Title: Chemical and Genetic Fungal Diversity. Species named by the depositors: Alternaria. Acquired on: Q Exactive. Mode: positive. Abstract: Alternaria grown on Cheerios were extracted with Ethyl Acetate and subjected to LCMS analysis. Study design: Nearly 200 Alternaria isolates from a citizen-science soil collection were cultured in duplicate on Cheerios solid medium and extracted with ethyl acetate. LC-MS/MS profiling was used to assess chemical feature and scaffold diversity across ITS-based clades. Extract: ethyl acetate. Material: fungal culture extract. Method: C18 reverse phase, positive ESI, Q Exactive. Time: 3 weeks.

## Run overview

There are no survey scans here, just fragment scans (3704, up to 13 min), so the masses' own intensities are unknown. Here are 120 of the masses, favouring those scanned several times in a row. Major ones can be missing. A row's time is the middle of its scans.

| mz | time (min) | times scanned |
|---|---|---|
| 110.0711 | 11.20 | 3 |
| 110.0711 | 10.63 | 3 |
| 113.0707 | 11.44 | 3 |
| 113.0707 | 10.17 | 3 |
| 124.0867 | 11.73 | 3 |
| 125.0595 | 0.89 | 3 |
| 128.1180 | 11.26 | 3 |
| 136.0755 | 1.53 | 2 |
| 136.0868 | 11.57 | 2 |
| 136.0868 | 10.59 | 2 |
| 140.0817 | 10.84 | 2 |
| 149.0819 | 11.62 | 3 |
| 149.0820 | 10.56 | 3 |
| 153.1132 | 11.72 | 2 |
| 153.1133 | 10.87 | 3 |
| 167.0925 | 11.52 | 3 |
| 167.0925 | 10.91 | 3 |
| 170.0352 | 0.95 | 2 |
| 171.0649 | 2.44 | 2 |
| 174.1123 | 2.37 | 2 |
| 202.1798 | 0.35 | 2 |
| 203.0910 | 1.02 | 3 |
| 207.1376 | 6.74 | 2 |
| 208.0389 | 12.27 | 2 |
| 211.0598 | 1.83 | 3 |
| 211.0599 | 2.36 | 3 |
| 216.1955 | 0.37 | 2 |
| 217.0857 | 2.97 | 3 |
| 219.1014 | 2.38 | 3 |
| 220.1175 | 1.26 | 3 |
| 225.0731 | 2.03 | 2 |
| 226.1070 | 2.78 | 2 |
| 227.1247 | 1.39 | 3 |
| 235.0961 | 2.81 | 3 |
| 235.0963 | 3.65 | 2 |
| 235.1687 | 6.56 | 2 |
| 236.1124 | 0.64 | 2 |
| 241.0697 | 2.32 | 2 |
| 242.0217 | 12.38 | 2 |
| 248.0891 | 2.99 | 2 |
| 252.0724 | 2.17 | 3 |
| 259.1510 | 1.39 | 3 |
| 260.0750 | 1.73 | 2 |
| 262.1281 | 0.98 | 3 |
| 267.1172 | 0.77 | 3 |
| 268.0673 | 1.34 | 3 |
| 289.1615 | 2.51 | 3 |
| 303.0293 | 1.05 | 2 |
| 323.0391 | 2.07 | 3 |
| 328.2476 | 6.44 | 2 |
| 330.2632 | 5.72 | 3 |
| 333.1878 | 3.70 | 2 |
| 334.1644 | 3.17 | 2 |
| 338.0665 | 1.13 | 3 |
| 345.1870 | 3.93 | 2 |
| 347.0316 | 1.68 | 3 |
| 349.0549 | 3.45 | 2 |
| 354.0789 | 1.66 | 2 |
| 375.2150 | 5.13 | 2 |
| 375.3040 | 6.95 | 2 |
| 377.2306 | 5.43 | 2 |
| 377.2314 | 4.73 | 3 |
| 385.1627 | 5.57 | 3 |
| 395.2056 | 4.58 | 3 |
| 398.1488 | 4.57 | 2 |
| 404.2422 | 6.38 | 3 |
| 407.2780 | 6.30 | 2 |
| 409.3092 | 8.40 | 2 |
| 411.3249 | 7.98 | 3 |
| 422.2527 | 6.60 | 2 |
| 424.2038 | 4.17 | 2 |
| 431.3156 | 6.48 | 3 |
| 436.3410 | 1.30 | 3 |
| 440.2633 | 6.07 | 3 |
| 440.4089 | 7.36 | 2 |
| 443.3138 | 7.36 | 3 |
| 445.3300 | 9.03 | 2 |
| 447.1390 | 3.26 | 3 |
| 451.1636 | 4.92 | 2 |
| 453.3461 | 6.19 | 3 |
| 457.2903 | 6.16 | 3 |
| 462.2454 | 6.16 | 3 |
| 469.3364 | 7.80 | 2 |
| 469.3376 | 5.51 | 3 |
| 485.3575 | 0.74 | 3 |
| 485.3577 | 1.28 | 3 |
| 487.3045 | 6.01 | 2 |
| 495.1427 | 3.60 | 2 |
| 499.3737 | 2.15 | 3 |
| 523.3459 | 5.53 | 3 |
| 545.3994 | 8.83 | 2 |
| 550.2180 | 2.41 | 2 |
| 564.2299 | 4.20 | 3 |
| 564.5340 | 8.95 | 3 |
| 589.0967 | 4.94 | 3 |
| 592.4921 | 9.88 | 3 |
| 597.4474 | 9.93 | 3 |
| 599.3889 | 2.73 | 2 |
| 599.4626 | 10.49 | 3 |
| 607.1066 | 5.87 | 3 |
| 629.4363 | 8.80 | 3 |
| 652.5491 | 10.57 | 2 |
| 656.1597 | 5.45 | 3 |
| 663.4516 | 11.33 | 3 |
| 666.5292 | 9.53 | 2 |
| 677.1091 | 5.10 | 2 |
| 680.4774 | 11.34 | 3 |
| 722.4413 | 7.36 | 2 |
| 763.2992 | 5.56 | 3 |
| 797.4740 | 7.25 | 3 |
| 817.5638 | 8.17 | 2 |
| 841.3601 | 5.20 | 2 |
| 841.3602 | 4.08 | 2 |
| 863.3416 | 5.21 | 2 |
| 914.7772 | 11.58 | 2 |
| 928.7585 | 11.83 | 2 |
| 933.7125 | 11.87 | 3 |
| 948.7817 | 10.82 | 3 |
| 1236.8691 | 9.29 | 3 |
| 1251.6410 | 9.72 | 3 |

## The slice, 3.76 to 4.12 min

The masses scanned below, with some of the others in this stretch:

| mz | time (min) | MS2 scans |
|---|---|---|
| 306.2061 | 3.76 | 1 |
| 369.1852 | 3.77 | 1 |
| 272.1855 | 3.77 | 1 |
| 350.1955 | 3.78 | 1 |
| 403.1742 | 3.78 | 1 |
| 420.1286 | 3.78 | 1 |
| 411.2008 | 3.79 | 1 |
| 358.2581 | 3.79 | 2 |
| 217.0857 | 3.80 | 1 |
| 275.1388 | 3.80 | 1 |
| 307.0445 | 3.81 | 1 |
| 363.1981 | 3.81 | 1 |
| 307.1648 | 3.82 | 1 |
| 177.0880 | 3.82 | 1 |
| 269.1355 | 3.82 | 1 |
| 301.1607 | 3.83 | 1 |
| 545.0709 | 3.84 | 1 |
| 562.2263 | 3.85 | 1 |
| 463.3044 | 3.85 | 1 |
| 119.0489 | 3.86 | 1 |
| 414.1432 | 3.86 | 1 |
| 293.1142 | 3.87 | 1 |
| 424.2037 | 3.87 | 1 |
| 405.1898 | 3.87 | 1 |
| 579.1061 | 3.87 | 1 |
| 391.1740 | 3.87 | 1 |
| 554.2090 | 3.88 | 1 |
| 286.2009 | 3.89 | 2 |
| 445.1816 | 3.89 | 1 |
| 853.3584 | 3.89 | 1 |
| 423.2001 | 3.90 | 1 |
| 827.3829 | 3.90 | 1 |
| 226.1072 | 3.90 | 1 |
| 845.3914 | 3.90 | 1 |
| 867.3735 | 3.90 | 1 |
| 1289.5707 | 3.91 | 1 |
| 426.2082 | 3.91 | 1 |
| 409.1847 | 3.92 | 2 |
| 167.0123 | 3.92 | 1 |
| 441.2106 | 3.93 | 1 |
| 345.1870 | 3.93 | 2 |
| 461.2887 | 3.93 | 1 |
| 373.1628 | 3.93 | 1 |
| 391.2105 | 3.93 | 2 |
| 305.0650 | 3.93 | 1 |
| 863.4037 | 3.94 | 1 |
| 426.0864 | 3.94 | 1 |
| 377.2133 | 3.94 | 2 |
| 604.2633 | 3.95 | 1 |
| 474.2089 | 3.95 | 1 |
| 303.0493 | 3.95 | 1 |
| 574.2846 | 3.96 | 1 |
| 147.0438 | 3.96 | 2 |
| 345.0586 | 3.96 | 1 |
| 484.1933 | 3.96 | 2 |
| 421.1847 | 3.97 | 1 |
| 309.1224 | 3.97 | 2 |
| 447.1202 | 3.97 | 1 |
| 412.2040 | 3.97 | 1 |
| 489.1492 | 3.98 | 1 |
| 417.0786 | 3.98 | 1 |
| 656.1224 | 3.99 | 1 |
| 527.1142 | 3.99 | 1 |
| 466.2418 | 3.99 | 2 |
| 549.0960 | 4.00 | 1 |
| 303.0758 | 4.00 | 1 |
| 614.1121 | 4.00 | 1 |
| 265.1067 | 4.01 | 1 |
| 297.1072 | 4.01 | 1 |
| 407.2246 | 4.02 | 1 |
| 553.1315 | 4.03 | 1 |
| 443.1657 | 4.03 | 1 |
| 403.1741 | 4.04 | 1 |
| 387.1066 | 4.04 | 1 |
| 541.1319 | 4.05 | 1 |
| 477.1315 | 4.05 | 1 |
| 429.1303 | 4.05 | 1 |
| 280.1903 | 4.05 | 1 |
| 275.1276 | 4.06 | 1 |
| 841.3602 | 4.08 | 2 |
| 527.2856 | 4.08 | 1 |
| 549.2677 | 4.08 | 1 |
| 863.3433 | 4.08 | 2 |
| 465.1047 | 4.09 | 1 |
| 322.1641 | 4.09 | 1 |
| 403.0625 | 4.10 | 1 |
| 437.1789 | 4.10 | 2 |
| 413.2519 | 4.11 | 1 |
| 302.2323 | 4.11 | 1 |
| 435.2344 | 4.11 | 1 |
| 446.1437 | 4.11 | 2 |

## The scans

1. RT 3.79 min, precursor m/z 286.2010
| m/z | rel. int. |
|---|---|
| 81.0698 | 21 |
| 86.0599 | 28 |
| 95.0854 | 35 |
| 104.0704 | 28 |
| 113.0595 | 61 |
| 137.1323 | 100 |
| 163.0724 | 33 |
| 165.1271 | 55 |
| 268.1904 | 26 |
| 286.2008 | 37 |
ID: Composition C15H28NO4+; not identified further. Confidence 1.00.
Peak assignments:
286.2008 C15H28NO4+ precursor
268.1904 C15H26NO3+ loss of H2O
165.1271 C11H17O+ loss of C4H11NO3
137.1323 C10H17+ loss of C5H11NO4
113.0595 C6H9O2+ loss of C9H19NO2
104.0704 C4H10NO2+ loss of C11H18O2
95.0854 C7H11+ loss of C8H17NO4
86.0599 C4H8NO+
81.0698 C6H9+

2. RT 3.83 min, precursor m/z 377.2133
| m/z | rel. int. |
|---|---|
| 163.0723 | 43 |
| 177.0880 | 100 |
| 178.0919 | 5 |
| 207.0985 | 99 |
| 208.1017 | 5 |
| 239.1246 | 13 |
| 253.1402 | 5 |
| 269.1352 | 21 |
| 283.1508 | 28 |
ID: Level 2: C14H28N6O6 | [M+H]+ | COCN(CO)c1nc(N(COC)COC)nc(N(COC)COC)n1.
Peak assignments:
283.1508 C11H19N6O3+
207.0985 C8H11N6O+
177.0880 C7H9N6+
163.0723 C6H7N6+

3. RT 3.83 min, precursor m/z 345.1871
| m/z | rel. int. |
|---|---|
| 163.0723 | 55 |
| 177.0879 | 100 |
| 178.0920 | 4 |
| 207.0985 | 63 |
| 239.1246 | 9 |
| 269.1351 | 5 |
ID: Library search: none. Formula: undetermined.

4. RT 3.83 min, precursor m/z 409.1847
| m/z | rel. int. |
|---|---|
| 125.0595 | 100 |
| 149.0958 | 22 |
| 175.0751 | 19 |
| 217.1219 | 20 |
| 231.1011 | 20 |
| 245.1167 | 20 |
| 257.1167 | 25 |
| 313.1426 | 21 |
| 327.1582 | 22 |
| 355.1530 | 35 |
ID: Ion C21H29O8+, likely [M+H]+ of C21H28O8; structure open. Confidence 0.96.
Peak assignments:
355.1530 C21H23O5+ loss of 3 H2O
327.1582 C20H23O4+
313.1426 C19H21O4+
257.1167 C16H17O3+ loss of C5H12O5
245.1167 C15H17O3+ loss of C6H12O5
231.1011 C14H15O3+ loss of C7H14O5
217.1219 C14H17O2+ loss of C7H12O6
175.0751 C11H11O2+
149.0958 C10H13O+
125.0595 C7H9O2+

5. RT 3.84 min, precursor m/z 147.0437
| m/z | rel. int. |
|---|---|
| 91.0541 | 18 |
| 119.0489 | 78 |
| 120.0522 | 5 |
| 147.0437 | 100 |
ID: Composition C9H7O2+; not identified further. Confidence 1.00.
Peak assignments:
147.0437 C9H7O2+ precursor
119.0489 C8H7O+ loss of CO
91.0541 C7H7+ loss of C2O2

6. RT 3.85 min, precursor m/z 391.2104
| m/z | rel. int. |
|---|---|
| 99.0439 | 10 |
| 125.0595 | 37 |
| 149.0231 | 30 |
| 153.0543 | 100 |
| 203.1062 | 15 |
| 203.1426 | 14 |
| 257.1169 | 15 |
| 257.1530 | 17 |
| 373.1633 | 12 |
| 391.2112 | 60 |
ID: Composition C22H31O6+; not identified further. Confidence 1.00.
Peak assignments:
391.2112 C22H31O6+ precursor
257.1530 C17H21O2+ loss of C5H10O4
257.1169 C16H17O3+ loss of C6H14O3
203.1426 C14H19O+ loss of C8H12O5
203.1062 C13H15O2+ loss of C9H16O4
153.0543 C8H9O3+
149.0231 C8H5O3+
125.0595 C7H9O2+
99.0439 C5H7O2+

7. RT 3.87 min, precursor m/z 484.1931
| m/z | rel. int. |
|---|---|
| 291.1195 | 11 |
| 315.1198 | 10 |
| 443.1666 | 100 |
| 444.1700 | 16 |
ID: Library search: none. Formula candidates: C30H30NO3S+, score 0.55; C24H31NNaO8+, score 0.18. Top candidate: [M+H]+ of C30H29NO3S. Assuming C30H30NO3S+: assigned product ions: 443.1666 C28H27O3S+, 315.1198 C22H19S+, 291.1195 C20H19S+.

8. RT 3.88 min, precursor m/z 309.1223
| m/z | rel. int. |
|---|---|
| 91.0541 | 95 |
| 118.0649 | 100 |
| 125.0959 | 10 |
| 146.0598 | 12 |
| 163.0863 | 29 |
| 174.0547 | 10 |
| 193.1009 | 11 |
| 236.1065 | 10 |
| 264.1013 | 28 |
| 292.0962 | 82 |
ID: Ion C18H17N2O3+, likely [M+H]+ of C18H16N2O3; structure open. Confidence 0.96.
Peak assignments:
292.0962 C18H14NO3+ loss of NH3
264.1013 C17H14NO2+ loss of CH3NO
236.1065 C16H14NO+ loss of C2H3NO2
193.1009 C15H13+ loss of C3H4N2O3
174.0547 C10H8NO2+ loss of C8H9NO
163.0863 C9H11N2O+ loss of C9H6O2
146.0598 C9H8NO+ loss of C9H9NO2
118.0649 C8H8N+ loss of C10H9NO3
91.0541 C7H7+

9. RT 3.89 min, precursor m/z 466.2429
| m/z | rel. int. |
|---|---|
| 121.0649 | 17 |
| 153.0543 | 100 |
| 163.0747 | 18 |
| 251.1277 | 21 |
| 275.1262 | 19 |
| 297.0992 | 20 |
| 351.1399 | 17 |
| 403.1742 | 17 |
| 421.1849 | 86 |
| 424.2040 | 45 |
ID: Tentative composition C24H36NO8+. Confidence 0.57.
Peak assignments:
421.1849 C22H29O8+ loss of C2H7N
403.1742 C22H27O7+
251.1277 C14H19O4+
163.0747 C10H11O2+
153.0543 C8H9O3+
121.0649 C8H9O+

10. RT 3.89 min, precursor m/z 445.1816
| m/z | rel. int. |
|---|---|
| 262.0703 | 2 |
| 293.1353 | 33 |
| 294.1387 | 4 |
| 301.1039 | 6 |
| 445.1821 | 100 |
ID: Ion C22H30NaO8+, likely [M+Na]+ of C22H30O8; structure open. This ion alone may not settle the call. Confidence 0.92.
Peak assignments:
445.1821 C22H30NaO8+ precursor
301.1039 C15H18NaO5+ loss of C7H12O3
293.1353 C14H22NaO5+ loss of C8H8O3

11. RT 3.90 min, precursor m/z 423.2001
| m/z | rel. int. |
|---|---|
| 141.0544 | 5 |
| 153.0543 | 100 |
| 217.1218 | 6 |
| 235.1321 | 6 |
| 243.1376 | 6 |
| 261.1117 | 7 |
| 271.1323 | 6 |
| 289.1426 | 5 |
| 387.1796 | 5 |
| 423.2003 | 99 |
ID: Appears at about the same time as scan 10, and together they fit one molecule, C22H30O8, as [M+Na]+ there and [M+H]+ here. That would make the ion C22H31O8+.
Peak assignments:
423.2003 C22H31O8+ precursor
387.1796 C22H27O6+ loss of 2 H2O
289.1426 C17H21O4+ loss of C5H10O4
271.1323 C17H19O3+ loss of C5H12O5
261.1117 C15H17O4+ loss of C7H14O4
243.1376 C16H19O2+ loss of C6H12O6
235.1321 C14H19O3+ loss of C8H12O5
217.1218 C14H17O2+
153.0543 C8H9O3+
141.0544 C7H9O3+

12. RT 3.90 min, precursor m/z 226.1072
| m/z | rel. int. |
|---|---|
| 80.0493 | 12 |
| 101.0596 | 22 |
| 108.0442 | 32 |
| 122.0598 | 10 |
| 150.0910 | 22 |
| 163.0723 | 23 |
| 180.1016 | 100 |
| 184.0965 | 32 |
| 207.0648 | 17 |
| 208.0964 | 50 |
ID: Ion C11H16NO4+, likely [M+H]+ of C11H15NO4; structure open. Confidence 0.96.
Peak assignments:
208.0964 C11H14NO3+ loss of H2O
184.0965 C9H14NO3+ loss of C2H2O
180.1016 C10H14NO2+ loss of CH2O2
150.0910 C9H12NO+ loss of C2H4O3
122.0598 C7H8NO+ loss of C4H8O3
108.0442 C6H6NO+ loss of C5H10O3
101.0596 C5H9O2+ loss of C6H7NO2
80.0493 C5H6N+ loss of C6H10O4
Possible structures for C11H15NO4 [M+H]+ (probability):
5-[2-formyl-5-(hydroxymethyl)pyrrol-1-yl]pentanoic acid, O=Cc1ccc(CO)n1CCCCC(=O)O (in silico) 0.11
something else 0.89

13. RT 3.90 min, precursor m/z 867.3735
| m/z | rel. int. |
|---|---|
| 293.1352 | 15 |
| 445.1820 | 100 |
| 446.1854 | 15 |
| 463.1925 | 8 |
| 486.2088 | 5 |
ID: Comes out with scan 10, and the two masses fit one molecule, C22H30O8, as [M+Na]+ there and [2M+Na]+ here. So this ion is probably C44H60NaO16+.
Peak assignments:
463.1925 C22H32NaO9+
445.1820 C22H30NaO8+
293.1352 C14H22NaO5+

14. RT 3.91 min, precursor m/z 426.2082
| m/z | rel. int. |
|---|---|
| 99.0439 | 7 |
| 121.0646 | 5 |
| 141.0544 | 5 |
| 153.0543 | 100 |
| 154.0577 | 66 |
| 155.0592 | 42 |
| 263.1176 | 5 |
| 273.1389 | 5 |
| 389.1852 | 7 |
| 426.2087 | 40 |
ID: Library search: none. Formula: undetermined. By mass alone: 153.0543 C8H9O3+, 141.0544 C7H9O3+, 121.0646 C8H9O+, 99.0439 C5H7O2+.

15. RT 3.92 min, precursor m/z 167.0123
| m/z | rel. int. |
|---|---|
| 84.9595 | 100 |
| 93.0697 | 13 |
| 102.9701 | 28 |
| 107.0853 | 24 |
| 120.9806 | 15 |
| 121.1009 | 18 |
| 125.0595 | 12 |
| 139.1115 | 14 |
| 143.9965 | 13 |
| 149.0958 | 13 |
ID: Likely inorganic or metal-containing ion. This scan alone may not settle the call. Confidence 0.78.

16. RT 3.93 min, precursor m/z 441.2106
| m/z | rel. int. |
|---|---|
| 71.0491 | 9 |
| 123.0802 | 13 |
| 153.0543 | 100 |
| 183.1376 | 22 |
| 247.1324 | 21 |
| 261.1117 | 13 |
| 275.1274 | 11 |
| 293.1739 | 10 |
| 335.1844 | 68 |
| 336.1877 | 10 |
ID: Tentative composition C21H30N4NaO5+. This scan alone may not settle the call. Confidence 0.74.
Peak assignments:
275.1274 C16H19O4+ loss of C5H11N4NaO
261.1117 C15H17O4+ loss of C6H13N4NaO
247.1324 C15H19O3+ loss of C6H11N4NaO2
183.1376 C11H19O2+
153.0543 C8H9O3+
123.0802 C8H11O+
71.0491 C4H7O+

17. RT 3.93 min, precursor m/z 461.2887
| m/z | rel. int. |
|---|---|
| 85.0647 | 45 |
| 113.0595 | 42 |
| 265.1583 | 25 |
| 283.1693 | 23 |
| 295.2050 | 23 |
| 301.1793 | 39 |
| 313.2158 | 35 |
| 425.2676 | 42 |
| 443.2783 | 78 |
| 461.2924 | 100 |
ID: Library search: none. Formula: undetermined. Mass differences fit H2O to 443.2783, 2 H2O to 425.2676. By mass alone: 113.0595 C6H9O2+, 85.0647 C5H9O+.

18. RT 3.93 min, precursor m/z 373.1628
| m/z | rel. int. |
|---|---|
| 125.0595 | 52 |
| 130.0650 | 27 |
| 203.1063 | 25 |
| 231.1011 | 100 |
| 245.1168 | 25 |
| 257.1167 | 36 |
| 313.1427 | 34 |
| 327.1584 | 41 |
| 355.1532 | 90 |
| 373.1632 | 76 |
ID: Tentative composition C21H25O6+. This ion alone may not settle the call. Confidence 0.64.
Peak assignments:
373.1632 C21H25O6+ precursor
355.1532 C21H23O5+ loss of H2O
327.1584 C20H23O4+ loss of CH2O2
313.1427 C19H21O4+ loss of C2H4O2
257.1167 C16H17O3+ loss of C5H8O3
245.1168 C15H17O3+ loss of C6H8O3
231.1011 C14H15O3+ loss of C7H10O3
203.1063 C13H15O2+ loss of C8H10O4
125.0595 C7H9O2+

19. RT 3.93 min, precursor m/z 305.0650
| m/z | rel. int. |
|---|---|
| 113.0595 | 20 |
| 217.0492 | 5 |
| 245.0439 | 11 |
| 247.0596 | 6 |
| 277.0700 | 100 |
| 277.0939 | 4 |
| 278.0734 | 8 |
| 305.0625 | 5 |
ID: Composition C15H13O7+; not identified further. Confidence 0.96.
Peak assignments:
305.0625 C15H13O7+ precursor
277.0700 C14H13O6+ loss of CO
247.0596 C13H11O5+ loss of C2H2O2
245.0439 C13H9O5+ loss of C2H4O2
217.0492 C12H9O4+ loss of C3H4O3
Possible structures for C15H14O8 [M+H-H2O]+ (probability):
COC1=C(C(C)O)C(=O)c2c(O)c(OC)c3c(c2C1=O)OCO3 0.08
COC1=C(C(C)O)C(=O)c2c3c(c(OC)c(O)c2C1=O)OCO3 0.04
something else 0.88

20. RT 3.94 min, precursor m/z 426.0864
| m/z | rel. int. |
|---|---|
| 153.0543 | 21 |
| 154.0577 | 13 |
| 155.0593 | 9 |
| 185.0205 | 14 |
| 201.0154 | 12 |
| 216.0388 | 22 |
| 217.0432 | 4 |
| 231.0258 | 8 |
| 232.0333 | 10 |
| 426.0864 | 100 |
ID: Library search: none. Formula: undetermined. By mass alone: 153.0543 C8H9O3+.

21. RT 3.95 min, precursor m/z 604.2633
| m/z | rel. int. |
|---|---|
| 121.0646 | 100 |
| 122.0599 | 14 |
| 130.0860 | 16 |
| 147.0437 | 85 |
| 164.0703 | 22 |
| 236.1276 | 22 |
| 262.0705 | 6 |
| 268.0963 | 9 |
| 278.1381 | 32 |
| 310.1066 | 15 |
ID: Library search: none. Formula: undetermined. By mass alone: 130.0860 C6H12NO2+, 122.0599 C7H8NO+, 121.0646 C8H9O+.

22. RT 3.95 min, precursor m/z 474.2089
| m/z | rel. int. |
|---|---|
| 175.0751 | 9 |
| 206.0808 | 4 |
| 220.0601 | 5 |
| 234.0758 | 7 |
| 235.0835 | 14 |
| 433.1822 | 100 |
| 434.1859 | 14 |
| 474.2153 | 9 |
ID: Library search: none. Formula candidates: C23H33NNaO8+, score 0.24.

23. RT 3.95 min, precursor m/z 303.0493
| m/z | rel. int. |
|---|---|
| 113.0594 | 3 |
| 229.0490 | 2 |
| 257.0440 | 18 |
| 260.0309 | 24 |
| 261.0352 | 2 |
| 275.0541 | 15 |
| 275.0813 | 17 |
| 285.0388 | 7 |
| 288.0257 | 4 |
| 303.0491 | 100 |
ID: Composition C15H11O7+; not identified further. Confidence 1.00.
Peak assignments:
303.0491 C15H11O7+ precursor
288.0257 C14H8O7+•
285.0388 C15H9O6+ loss of H2O
275.0541 C14H11O6+ loss of CO
260.0309 C13H8O6+•
257.0440 C14H9O5+ loss of CH2O2
229.0490 C13H9O4+ loss of C2H2O3

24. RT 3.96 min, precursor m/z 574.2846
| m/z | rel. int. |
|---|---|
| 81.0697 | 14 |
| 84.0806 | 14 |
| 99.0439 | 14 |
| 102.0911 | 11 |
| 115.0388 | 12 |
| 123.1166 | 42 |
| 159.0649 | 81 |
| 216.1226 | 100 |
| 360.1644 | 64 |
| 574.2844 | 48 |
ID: Tentative composition C27H44NO12+. Confidence 0.78.
Peak assignments:
574.2844 C27H44NO12+ precursor
360.1644 C16H26NO8+
216.1226 C10H18NO4+
159.0649 C7H11O4+
123.1166 C9H15+
115.0388 C5H7O3+
102.0911 C5H12NO+
99.0439 C5H7O2+
84.0806 C5H10N+
81.0697 C6H9+

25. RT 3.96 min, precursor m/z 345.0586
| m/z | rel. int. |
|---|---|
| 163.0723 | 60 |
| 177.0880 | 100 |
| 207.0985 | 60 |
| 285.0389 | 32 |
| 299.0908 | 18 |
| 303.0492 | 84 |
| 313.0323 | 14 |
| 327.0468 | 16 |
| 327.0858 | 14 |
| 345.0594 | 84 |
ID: Tentative composition C15H14NaO8+. This scan alone may not settle the call.

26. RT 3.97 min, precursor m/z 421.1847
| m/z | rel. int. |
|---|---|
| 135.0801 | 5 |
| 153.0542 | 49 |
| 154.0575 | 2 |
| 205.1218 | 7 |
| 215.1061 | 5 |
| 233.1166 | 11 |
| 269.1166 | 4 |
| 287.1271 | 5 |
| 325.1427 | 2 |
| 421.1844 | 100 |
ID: Composition C22H29O8+; not identified further. Confidence 1.00.
Peak assignments:
421.1844 C22H29O8+ precursor
325.1427 C20H21O4+
287.1271 C17H19O4+ loss of C5H10O4
269.1166 C17H17O3+ loss of C5H12O5
233.1166 C14H17O3+ loss of C8H12O5
215.1061 C14H15O2+
205.1218 C13H17O2+
153.0542 C8H9O3+
135.0801 C9H11O+

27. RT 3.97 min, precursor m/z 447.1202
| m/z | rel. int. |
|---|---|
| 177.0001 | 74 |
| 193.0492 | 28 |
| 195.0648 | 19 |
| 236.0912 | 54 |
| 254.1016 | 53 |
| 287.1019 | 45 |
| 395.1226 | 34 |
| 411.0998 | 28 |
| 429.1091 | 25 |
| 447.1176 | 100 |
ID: Probably not a sample metabolite as such: calcium adduct ion, CaC17H28N2O7Cl+. Confidence 0.53.

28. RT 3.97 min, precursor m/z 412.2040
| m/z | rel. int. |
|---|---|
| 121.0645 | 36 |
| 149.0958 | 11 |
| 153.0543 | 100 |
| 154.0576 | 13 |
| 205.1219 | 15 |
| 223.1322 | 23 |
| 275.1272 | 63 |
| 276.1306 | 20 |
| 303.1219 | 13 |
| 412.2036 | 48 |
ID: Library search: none. Formula: undetermined. By mass alone: 153.0543 C8H9O3+, 149.0958 C10H13O+, 121.0645 C8H9O+.

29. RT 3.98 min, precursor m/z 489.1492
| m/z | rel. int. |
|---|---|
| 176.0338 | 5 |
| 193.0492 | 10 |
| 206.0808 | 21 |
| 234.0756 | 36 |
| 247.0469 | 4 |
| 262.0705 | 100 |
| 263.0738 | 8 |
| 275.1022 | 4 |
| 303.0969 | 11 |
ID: Ion C23H25N2O10+, likely [M+H]+ of C23H24N2O10; structure open. Confidence 0.98. Likely class: Coumarins and derivatives.
Peak assignments:
303.0969 C15H15N2O5+ loss of C8H10O5
275.1022 C14H15N2O4+
262.0705 C13H12NO5+
234.0756 C12H12NO4+
206.0808 C11H12NO3+
193.0492 C10H9O4+
176.0338 C9H6NO3+

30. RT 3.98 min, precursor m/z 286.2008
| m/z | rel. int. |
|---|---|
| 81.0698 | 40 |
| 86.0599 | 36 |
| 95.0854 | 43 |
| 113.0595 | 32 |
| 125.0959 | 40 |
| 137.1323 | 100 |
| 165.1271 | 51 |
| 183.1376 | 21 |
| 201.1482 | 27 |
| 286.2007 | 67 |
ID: Composition C15H28NO4+; not identified further. Confidence 1.00.
Peak assignments:
286.2007 C15H28NO4+ precursor
201.1482 C11H21O3+ loss of C4H7NO
183.1376 C11H19O2+ loss of C4H9NO2
165.1271 C11H17O+ loss of C4H11NO3
137.1323 C10H17+ loss of C5H11NO4
125.0959 C8H13O+ loss of C7H15NO3
113.0595 C6H9O2+ loss of C9H19NO2
95.0854 C7H11+ loss of C8H17NO4
86.0599 C4H8NO+
81.0698 C6H9+

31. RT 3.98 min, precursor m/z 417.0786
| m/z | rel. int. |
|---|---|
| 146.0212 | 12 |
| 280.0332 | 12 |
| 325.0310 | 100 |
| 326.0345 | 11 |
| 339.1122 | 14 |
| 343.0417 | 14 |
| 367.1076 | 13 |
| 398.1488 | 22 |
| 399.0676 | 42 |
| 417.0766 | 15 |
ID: Tentative composition C18H18NaO10+. Confidence 0.57.
Peak assignments:
417.0766 C18H18NaO10+ precursor
399.0676 C18H16NaO9+ loss of H2O
343.0417 C15H12NaO8+ loss of C3H6O2
325.0310 C15H10NaO7+ loss of C3H8O3
280.0332 C14H9NaO5+•

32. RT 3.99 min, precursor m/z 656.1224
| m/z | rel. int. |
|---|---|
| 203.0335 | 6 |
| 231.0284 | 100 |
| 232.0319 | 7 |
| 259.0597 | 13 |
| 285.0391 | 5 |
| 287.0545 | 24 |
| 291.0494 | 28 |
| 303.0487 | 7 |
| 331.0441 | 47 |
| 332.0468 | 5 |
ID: Tentative composition C30H26NO16+. Confidence 0.60. Likely class: Naphthopyrans.
Peak assignments:
331.0441 C16H11O8+
303.0487 C15H11O7+
291.0494 C14H11O7+
287.0545 C15H11O6+
285.0391 C15H9O6+
259.0597 C14H11O5+
231.0284 C12H7O5+
203.0335 C11H7O4+

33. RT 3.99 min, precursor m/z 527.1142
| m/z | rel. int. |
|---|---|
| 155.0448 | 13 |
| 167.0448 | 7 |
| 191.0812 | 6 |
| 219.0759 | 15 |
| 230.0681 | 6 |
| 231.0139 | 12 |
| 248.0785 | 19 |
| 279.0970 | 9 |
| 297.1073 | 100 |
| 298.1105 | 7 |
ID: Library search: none. Formula candidates: C22H27N2O9S2+, score 0.19. By mass alone: 155.0448 C6H7N2O3+.

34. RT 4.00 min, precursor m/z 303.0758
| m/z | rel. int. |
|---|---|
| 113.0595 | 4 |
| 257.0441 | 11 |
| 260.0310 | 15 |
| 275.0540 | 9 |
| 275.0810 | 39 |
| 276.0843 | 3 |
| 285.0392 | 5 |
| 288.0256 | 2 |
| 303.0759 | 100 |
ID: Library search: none. Formula: undetermined. Mass differences fit CO to 275.0810. By mass alone: 113.0595 C6H9O2+.

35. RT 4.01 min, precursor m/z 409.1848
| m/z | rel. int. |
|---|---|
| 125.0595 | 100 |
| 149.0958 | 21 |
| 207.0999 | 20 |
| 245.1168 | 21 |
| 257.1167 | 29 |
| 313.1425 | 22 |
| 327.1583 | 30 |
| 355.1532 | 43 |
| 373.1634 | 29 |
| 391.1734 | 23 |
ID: Ion C21H29O8+, likely [M+H]+ of C21H28O8; structure open. Confidence 0.95.
Peak assignments:
391.1734 C21H27O7+ loss of H2O
373.1634 C21H25O6+ loss of 2 H2O
355.1532 C21H23O5+ loss of 3 H2O
327.1583 C20H23O4+
313.1425 C19H21O4+
257.1167 C16H17O3+ loss of C5H12O5
245.1168 C15H17O3+ loss of C6H12O5
149.0958 C10H13O+
125.0595 C7H9O2+

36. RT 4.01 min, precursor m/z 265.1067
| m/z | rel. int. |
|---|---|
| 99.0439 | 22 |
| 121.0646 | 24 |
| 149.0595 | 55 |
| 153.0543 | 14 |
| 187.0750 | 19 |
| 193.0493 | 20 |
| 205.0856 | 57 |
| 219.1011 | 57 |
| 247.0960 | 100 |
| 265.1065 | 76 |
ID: Ion C14H17O5+, likely [M+H]+ of C14H16O5; structure open. Confidence 0.94.
Peak assignments:
265.1065 C14H17O5+ precursor
247.0960 C14H15O4+ loss of H2O
219.1011 C13H15O3+ loss of CH2O2
205.0856 C12H13O3+ loss of C2H4O2
193.0493 C10H9O4+ loss of C4H8O
187.0750 C12H11O2+ loss of C2H6O3
153.0543 C8H9O3+ loss of C6H8O2
149.0595 C9H9O2+ loss of C5H8O3
121.0646 C8H9O+ loss of C6H8O4
99.0439 C5H7O2+ loss of C9H10O3

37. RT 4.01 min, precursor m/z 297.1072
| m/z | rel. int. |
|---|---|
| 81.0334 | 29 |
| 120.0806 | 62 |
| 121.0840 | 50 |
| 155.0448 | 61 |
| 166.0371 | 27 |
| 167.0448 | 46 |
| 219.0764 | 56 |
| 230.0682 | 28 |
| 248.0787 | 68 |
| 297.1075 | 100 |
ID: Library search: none. Formula candidates: C13H17N2O6+, score 0.61. Top candidate: [M+H]+ of C13H16N2O6. Assuming C13H17N2O6+: peaks explained: 219.0764 C11H11N2O3+, 167.0448 C7H7N2O3+, 155.0448 C6H7N2O3+, 120.0806 C8H10N+, 81.0334 C5H5O+.

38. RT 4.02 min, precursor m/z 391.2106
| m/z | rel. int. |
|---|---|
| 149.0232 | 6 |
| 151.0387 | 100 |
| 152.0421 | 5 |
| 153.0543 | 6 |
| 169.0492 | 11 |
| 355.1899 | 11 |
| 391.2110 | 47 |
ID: Composition C22H31O6+; not identified further. Confidence 1.00.
Peak assignments:
391.2110 C22H31O6+ precursor
355.1899 C22H27O4+ loss of 2 H2O
169.0492 C8H9O4+
153.0543 C8H9O3+
151.0387 C8H7O3+
149.0232 C8H5O3+

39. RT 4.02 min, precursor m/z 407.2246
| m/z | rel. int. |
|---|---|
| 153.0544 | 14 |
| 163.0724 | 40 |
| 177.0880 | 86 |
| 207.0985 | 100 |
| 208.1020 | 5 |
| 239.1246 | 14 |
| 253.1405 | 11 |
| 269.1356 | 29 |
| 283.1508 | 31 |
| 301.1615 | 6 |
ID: Ion C15H31N6O7+, likely [M+H]+ of C15H30N6O7; structure open. Confidence 0.75.
Peak assignments:
301.1615 C11H21N6O4+ loss of C4H10O3
269.1356 C12H19N3O4+•
207.0985 C8H11N6O+
177.0880 C7H9N6+
163.0724 C6H7N6+
153.0544 C8H9O3+
Possible structures for C15H30N6O7 [M+H]+ (probability):
COCOCN(COC)c1nc(N(CO)COC)nc(N(COC)COC)n1 0.49
something else 0.51

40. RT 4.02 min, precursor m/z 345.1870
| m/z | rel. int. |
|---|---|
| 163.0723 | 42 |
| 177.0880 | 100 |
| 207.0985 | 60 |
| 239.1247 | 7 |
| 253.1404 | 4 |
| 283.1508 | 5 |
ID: Tentative composition C13H25N6O5+. This ion alone may not settle the call. Confidence 0.67.
Peak assignments:
283.1508 C11H19N6O3+ loss of C2H6O2
253.1404 C10H17N6O2+ loss of C3H8O3
239.1247 C9H15N6O2+ loss of C4H10O3
177.0880 C7H9N6+
163.0723 C6H7N6+

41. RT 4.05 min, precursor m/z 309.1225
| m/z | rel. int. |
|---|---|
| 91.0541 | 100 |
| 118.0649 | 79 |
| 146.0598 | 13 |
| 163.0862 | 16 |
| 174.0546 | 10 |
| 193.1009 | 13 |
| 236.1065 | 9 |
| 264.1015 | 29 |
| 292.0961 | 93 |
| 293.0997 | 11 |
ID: Ion C18H17N2O3+, likely [M+H]+ of C18H16N2O3; structure open. Confidence 0.96.
Peak assignments:
292.0961 C18H14NO3+ loss of NH3
264.1015 C17H14NO2+ loss of CH3NO
236.1065 C16H14NO+ loss of C2H3NO2
193.1009 C15H13+ loss of C3H4N2O3
174.0546 C10H8NO2+ loss of C8H9NO
163.0862 C9H11N2O+ loss of C9H6O2
146.0598 C9H8NO+ loss of C9H9NO2
118.0649 C8H8N+ loss of C10H9NO3
91.0541 C7H7+

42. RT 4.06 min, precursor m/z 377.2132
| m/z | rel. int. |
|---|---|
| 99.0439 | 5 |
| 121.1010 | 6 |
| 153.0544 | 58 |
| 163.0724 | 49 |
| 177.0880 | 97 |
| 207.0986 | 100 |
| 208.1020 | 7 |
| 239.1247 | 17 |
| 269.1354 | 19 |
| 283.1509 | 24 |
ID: COCN(CO)c1nc(N(COC)COC)nc(N(COC)COC)n1; C14H28N6O6, [M+H]+. No standard was run. Confidence 0.91. Likely class: Organonitrogen compounds.
Peak assignments:
283.1509 C11H19N6O3+
207.0986 C8H11N6O+
177.0880 C7H9N6+
163.0724 C6H7N6+
153.0544 C8H9O3+
121.1010 C9H13+
99.0439 C5H7O2+
Possible structures for C14H28N6O6 [M+H]+ (probability):
COCN(CO)c1nc(N(COC)COC)nc(N(COC)COC)n1 0.91
something else 0.09

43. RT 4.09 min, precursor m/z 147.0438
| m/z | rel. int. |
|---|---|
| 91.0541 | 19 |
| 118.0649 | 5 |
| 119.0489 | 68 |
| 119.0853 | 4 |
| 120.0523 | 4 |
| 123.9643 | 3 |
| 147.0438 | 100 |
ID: Composition C9H7O2+; not identified further. Confidence 1.00.
Peak assignments:
147.0438 C9H7O2+ precursor
119.0489 C8H7O+ loss of CO
91.0541 C7H7+ loss of C2O2

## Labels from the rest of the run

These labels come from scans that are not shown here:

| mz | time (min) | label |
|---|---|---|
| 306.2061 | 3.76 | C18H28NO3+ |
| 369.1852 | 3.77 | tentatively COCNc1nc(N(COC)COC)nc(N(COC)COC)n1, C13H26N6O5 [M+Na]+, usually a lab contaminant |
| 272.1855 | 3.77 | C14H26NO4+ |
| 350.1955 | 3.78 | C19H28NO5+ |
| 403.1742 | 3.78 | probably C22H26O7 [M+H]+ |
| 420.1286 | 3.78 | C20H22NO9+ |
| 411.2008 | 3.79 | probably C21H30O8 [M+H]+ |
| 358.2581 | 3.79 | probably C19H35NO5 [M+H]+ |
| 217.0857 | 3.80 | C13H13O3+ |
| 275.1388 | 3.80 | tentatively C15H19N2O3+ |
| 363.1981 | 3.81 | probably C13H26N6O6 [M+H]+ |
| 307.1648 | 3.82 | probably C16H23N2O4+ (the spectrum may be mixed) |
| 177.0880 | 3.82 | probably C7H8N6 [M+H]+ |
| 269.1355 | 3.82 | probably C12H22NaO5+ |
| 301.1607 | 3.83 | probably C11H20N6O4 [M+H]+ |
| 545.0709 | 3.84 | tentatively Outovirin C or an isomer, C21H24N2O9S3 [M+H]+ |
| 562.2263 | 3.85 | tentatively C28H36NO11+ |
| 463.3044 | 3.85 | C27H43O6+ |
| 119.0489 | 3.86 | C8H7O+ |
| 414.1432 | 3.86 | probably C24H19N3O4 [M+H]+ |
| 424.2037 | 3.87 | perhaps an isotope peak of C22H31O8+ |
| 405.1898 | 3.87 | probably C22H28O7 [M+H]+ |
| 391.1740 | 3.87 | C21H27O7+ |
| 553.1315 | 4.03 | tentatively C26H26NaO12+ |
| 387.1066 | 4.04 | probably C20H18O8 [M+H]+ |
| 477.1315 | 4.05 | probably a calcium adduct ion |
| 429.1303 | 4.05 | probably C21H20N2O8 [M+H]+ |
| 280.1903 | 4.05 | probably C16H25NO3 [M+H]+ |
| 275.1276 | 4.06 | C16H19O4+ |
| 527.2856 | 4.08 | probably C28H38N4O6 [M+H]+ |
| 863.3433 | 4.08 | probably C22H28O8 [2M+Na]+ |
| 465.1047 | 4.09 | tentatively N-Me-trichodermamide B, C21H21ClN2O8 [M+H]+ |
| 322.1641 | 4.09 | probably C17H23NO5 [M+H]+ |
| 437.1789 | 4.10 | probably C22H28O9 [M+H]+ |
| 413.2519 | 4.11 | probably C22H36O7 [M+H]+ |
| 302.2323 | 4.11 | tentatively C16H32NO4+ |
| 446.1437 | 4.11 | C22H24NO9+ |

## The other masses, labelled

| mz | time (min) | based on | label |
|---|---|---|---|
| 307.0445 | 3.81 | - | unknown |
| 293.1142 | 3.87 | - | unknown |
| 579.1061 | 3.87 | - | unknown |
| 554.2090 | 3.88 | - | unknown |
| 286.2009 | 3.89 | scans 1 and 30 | C15H28NO4+ |
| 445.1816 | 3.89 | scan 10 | probably C22H30O8 [M+Na]+ |
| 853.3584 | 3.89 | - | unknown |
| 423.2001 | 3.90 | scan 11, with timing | probably [M+H]+ of the molecule that gives 445.1816 (C22H30O8) |
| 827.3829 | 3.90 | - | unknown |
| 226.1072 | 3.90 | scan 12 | probably C11H15NO4 [M+H]+ |
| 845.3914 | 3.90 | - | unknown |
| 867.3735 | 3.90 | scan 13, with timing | probably [2M+Na]+ of the molecule that gives 445.1816 (C22H30O8) |
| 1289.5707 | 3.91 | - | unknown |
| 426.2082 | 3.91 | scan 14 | unknown |
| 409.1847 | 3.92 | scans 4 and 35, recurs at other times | probably C21H28O8 [M+H]+ (perhaps background, or a peak's tail) |
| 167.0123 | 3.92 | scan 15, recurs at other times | probably an inorganic or metal-containing ion (perhaps background, or a peak's tail) |
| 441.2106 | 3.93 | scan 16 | tentatively C21H30N4NaO5+ |
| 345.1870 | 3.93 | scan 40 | tentatively C13H25N6O5+ |
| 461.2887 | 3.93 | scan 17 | unknown |
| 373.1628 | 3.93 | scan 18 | tentatively C21H25O6+ |
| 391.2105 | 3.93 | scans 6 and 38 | C22H31O6+ |
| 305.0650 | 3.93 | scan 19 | C15H13O7+ |
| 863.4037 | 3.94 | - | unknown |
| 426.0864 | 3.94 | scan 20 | unknown |
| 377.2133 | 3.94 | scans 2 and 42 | putatively COCN(CO)c1nc(N(COC)COC)nc(N(COC)COC)n1, C14H28N6O6 [M+H]+, usually a lab contaminant |
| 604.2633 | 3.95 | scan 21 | unknown |
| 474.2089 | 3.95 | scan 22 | unknown |
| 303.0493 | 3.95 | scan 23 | C15H11O7+ |
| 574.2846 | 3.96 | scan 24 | tentatively C27H44NO12+ |
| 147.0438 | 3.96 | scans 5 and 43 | C9H7O2+ |
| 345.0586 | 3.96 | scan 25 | tentatively C15H14NaO8+ |
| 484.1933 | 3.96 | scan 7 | unknown |
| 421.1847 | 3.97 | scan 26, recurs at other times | C22H29O8+ (perhaps background, or a peak's tail) |
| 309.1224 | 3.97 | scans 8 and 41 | probably C18H16N2O3 [M+H]+ |
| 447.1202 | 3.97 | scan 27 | probably a calcium adduct ion |
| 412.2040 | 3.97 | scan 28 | unknown |
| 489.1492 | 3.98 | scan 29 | probably C23H24N2O10 [M+H]+ |
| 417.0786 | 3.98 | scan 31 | tentatively C18H18NaO10+ |
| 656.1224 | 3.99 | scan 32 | tentatively C30H26NO16+ |
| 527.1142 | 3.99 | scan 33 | unknown |
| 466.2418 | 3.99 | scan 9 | tentatively C24H36NO8+ |
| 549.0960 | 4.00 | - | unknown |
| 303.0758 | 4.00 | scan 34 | unknown |
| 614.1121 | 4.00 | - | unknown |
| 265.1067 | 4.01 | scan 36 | probably C14H16O5 [M+H]+ |
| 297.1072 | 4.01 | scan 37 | unknown |
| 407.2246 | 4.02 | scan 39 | probably C15H30N6O7 [M+H]+ |
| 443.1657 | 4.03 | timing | probably [M+Na]+ of the molecule that gives 863.3433 (C22H28O8) |
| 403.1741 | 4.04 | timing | probably [M+H-H2O]+ of the molecule that gives 863.3433 (C22H28O8) |
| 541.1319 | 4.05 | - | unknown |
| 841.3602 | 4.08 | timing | probably [2M+H]+ of the molecule that gives 863.3433 (C22H28O8) |
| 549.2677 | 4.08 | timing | probably [M+Na]+ of the molecule that gives 527.2856 (C28H38N4O6) |
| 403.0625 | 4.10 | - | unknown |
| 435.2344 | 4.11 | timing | probably [M+Na]+ of the molecule that gives 413.2519 (C22H36O7) |

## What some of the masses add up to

- At 3.89 min, 3 masses probably come from one molecule, C22H30O8: 445.1816 [M+Na]+, 423.2001 [M+H]+ and 867.3735 [2M+Na]+.
- At 4.08 min, 2 masses probably come from one molecule, C28H38N4O6: 527.2856 [M+H]+ and 549.2677 [M+Na]+.
- At 4.08 min, 4 masses probably come from one molecule, C22H28O8: 863.3433 [2M+Na]+, 443.1657 [M+Na]+, 403.1741 [M+H-H2O]+ and 841.3602 [2M+H]+.
- At 4.11 min, 2 masses probably come from one molecule, C22H36O7: 413.2519 [M+H]+ and 435.2344 [M+Na]+.